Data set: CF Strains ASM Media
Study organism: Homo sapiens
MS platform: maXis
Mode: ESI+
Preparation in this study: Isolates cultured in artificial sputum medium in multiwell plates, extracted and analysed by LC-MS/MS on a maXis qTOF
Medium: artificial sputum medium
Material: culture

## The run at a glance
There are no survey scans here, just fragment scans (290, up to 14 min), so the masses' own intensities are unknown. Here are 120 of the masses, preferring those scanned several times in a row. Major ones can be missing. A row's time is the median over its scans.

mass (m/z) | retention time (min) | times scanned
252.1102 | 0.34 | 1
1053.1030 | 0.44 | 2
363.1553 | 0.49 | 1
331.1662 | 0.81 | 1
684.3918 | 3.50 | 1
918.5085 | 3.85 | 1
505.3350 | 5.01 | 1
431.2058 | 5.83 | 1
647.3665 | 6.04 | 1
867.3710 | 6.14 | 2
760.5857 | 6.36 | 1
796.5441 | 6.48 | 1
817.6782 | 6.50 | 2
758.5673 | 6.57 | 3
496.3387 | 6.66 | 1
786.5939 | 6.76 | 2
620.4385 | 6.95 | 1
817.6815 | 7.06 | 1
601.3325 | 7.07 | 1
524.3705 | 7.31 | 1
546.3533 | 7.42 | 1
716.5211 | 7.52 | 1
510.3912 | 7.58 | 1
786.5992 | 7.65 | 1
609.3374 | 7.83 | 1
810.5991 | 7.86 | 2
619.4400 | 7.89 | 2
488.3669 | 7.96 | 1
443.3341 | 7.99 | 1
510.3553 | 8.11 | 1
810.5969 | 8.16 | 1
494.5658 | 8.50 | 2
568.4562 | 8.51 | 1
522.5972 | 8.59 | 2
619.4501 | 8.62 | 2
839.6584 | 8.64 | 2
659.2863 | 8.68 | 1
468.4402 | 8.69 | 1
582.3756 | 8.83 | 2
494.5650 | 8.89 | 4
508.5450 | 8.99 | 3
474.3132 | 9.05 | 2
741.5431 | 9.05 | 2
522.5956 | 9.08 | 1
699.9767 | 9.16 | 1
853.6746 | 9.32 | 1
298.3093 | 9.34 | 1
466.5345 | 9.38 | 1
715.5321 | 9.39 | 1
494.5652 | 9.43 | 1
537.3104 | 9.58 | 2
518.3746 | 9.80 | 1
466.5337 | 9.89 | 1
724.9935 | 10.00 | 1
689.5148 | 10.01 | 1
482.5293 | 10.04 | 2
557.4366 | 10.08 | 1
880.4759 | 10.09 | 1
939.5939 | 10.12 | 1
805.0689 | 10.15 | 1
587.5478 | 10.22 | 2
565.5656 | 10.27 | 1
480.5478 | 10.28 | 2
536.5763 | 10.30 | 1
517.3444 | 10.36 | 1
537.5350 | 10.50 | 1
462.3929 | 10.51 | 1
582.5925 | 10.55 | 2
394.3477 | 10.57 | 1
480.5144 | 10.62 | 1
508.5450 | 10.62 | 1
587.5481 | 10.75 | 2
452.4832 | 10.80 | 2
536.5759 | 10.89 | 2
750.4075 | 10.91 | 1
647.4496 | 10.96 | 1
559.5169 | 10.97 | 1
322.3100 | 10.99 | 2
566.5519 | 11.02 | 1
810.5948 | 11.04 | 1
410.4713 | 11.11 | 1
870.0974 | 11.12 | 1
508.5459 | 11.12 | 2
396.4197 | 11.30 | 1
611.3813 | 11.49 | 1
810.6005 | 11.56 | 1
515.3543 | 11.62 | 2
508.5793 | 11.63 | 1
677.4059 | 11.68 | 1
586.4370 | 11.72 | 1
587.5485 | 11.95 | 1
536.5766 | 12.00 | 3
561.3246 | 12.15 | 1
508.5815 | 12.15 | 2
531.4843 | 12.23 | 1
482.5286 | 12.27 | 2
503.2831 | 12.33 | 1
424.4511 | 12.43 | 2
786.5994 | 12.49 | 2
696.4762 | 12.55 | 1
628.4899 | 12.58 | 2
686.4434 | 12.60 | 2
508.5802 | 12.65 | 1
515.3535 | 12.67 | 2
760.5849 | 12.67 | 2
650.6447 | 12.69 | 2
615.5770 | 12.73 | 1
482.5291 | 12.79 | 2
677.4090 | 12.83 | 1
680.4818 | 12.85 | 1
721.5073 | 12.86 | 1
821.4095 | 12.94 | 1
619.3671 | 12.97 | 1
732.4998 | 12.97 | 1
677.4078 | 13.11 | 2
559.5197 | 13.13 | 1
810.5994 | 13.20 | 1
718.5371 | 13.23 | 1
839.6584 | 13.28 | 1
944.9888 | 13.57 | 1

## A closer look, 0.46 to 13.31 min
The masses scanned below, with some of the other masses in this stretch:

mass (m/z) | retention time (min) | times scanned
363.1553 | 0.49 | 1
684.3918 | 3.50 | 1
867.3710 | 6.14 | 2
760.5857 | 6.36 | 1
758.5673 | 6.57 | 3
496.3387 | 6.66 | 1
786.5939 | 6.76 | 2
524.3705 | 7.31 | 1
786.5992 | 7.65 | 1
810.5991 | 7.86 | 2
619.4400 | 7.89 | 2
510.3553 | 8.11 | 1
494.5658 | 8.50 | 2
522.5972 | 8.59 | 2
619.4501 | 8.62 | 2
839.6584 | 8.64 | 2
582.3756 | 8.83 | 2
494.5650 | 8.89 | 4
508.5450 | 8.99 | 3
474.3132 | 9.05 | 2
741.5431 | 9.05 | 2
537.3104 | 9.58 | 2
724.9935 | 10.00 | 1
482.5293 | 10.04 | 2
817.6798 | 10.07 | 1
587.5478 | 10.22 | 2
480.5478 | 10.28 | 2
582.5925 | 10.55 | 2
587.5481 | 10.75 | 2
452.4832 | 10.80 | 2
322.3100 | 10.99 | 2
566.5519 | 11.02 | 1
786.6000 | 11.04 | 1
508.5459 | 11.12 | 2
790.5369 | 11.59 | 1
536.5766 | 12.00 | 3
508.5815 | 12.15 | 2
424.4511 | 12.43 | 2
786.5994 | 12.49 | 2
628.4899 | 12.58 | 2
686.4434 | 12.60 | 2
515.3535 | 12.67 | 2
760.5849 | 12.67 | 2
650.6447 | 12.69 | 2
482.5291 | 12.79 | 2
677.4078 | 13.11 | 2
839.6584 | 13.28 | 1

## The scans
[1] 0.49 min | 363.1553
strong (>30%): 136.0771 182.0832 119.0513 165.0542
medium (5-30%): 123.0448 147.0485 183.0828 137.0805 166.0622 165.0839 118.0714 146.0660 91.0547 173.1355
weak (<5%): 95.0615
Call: Assigned product ions: 165.0542 C9H9O3+, 136.0771 C8H10NO+, 123.0448 C7H7O2+. Composition C18H23N2O6+; not identified further.

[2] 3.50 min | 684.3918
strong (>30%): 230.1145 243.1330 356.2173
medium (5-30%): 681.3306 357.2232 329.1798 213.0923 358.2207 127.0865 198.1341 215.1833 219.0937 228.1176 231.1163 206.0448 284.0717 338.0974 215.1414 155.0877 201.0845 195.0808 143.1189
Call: Assigned product ions: 284.0717 C14H13F3NS+, 215.1833 C13H27S+, 213.0923 C9H16F3S+, 198.1341 C8H16N5O+, 195.0808 C14H11O+, 127.0865 C6H11N2O+. Formula only (level 4): C38H52F3N5OS, [M+H]+.

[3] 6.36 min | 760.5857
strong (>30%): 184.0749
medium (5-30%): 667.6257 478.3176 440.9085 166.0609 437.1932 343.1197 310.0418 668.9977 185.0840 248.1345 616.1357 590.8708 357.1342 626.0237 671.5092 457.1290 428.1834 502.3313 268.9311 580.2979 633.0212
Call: Assigned product ions: 667.6257 C42H83O5+, 502.3313 C26H49NO6P+. Level 3: PC 34:1 | C42H82NO8P | [M+H]+. Only the total of carbons and double bonds is known.

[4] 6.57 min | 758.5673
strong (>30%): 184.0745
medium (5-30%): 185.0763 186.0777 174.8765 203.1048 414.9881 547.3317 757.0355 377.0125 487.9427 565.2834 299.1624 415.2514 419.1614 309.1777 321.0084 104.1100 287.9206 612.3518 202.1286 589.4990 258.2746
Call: Fragments are those of a phosphatidylcholine. Mass fits PC 34:2, C42H80NO8P, as [M+H]+.

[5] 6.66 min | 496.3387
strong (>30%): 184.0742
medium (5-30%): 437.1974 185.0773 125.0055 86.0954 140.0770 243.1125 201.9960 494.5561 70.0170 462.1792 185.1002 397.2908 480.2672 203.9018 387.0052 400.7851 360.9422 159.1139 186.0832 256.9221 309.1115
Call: Assigned product ions: 243.1125 C12H20O3P+, 86.0954 C5H12N+. Composition C24H51NO7P+; not identified further.

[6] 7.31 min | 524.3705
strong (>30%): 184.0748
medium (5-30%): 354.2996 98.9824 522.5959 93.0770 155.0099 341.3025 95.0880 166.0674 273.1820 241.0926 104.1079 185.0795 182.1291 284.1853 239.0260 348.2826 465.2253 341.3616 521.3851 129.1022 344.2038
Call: Assigned ions: 354.2996 C21H40NO3+, 341.3025 C21H41O3+, 284.1853 C15H26NO4+, 155.0099 C3H8O5P+, 104.1079 C5H14NO+. lysophosphatidylcholine; LPC 18:0; C26H54NO7P; [M+H]+. The spectrum gives chain length, not branching or attachment site.

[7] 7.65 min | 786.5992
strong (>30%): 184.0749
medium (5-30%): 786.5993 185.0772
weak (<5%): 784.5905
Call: Composition C44H85NO8P+; not identified further.

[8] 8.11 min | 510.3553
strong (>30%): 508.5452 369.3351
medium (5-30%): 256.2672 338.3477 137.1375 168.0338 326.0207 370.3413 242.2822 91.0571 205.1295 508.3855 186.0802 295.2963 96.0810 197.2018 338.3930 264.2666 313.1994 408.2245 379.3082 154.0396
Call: Fragments: 369.3351 C23H45O3+, 96.0810 C6H10N+. lysophosphatidylethanolamine; LPE 20:0; C25H52NO7P; [M+H]+.

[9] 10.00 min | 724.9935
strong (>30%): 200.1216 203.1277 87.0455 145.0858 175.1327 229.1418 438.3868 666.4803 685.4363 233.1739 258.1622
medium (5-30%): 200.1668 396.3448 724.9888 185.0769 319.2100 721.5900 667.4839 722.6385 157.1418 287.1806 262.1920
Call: By mass alone: 87.0455 C4H7O2+. Formula: undetermined. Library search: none.

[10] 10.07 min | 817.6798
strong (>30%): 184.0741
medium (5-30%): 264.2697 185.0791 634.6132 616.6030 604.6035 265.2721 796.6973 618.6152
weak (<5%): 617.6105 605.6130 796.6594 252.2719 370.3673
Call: Best ion formula, uncertain: C46H94N2O7P+.

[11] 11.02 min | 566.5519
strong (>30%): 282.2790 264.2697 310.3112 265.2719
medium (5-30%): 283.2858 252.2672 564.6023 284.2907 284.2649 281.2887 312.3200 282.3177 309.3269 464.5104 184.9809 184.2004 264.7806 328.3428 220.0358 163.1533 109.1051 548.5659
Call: Assigned ions: 282.2790 C18H36NO+, 264.2697 C18H34N+. ceramide; Cer 18:1;O2/18:0; C36H71NO3; [M+H]+. Double-bond positions are not determined.

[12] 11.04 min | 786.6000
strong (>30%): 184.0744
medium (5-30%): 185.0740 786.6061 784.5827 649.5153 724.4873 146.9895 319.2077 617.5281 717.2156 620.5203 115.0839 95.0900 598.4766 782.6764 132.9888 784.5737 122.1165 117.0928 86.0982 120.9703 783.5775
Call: Fragments: 598.4766 C31H69NO7P+, 319.2077 C23H27O+. Level 3: PC 36:2 | C44H84NO8P | [M+H]+. Sum composition; the individual chains are not resolved.

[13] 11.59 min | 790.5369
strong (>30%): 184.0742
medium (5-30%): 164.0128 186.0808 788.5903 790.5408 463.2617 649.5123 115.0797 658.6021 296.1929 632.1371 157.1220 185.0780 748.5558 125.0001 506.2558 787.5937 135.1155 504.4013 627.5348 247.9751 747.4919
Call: Fragments: 463.2617 C26H40O5P+, 157.1220 C9H17O2+, 135.1155 C10H15+, 125.0001 C2H6O4P+. Best ion formula, uncertain: C45H77NO8P+. Likely class: Glycerophospholipids.

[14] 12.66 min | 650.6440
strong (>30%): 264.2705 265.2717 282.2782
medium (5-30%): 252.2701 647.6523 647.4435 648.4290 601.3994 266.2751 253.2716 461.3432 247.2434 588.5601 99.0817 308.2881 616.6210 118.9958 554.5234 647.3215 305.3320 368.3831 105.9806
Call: Peaks explained: 282.2782 C18H36NO+, 264.2705 C18H34N+, 252.2701 C17H34N+, 247.2434 C18H31+. ceramide; Cer 18:1;O2/24:0; C42H83NO3; [M+H]+.

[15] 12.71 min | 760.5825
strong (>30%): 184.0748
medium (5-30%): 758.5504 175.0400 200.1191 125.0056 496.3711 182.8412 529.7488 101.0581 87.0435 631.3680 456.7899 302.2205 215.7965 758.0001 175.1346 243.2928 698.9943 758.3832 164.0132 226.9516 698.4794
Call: Assigned ions: 175.0400 C10H7O3+, 87.0435 C4H7O2+. [M+H]+ of PC 34:1, C42H82NO8P (rule-based lipid annotation).

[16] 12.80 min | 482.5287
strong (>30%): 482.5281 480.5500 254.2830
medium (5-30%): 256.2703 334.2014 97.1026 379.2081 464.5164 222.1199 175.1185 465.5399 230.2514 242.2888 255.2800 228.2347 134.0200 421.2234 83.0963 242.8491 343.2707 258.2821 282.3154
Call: Mass differences fit H2O to 464.5164. By mass alone: 97.1026 C7H13+. Formula: undetermined. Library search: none.

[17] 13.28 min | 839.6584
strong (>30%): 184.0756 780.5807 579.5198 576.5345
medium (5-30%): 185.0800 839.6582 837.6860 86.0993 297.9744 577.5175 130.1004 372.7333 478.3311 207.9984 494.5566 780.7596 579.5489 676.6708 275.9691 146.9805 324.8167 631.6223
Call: Mass differences fit C3H9N to 780.5807. Best ion formula, uncertain: C46H93N2NaO7P+. This ion alone may not settle the call.

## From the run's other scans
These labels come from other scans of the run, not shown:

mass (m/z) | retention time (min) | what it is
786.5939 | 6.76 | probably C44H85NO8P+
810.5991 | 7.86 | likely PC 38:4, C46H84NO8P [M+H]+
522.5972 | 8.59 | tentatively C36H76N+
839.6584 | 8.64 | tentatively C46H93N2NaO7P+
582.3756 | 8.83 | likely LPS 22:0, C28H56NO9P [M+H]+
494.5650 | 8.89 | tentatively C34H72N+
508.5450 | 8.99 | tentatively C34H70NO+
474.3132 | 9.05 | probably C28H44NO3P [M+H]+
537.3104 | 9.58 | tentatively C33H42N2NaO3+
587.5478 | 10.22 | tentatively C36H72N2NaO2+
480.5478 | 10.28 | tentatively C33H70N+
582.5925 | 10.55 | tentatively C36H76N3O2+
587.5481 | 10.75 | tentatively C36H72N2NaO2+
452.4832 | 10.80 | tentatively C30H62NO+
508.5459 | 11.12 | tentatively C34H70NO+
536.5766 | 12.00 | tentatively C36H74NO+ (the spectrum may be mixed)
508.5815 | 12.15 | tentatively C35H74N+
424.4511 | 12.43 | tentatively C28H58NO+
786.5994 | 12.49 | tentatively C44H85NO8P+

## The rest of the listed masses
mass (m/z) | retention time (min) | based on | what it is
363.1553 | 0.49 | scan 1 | C18H23N2O6+
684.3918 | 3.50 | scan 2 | probably C38H52F3N5OS [M+H]+
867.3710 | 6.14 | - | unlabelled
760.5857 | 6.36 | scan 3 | PC 34:1, C42H82NO8P [M+H]+
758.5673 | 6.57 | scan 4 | PC 34:2, C42H80NO8P [M+H]+
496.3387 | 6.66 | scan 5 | C24H51NO7P+
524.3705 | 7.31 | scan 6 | LPC 18:0, C26H54NO7P [M+H]+
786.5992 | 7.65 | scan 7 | C44H85NO8P+
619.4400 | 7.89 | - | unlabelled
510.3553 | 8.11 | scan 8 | LPE 20:0, C25H52NO7P [M+H]+
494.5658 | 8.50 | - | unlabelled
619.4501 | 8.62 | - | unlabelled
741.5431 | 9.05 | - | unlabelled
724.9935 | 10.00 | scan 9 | unlabelled
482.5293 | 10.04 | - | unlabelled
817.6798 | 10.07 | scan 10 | tentatively C46H94N2O7P+
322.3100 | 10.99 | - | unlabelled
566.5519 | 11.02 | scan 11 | Cer 18:1;O2/18:0, C36H71NO3 [M+H]+
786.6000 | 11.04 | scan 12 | PC 36:2, C44H84NO8P [M+H]+
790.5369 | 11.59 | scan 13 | tentatively C45H77NO8P+
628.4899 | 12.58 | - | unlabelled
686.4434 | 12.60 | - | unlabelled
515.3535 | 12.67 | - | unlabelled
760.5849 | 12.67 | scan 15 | PC 34:1, C42H82NO8P [M+H]+
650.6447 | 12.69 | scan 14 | Cer 18:1;O2/24:0, C42H83NO3 [M+H]+
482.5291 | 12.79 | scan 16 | unlabelled
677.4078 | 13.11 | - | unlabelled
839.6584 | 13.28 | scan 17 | tentatively C46H93N2NaO7P+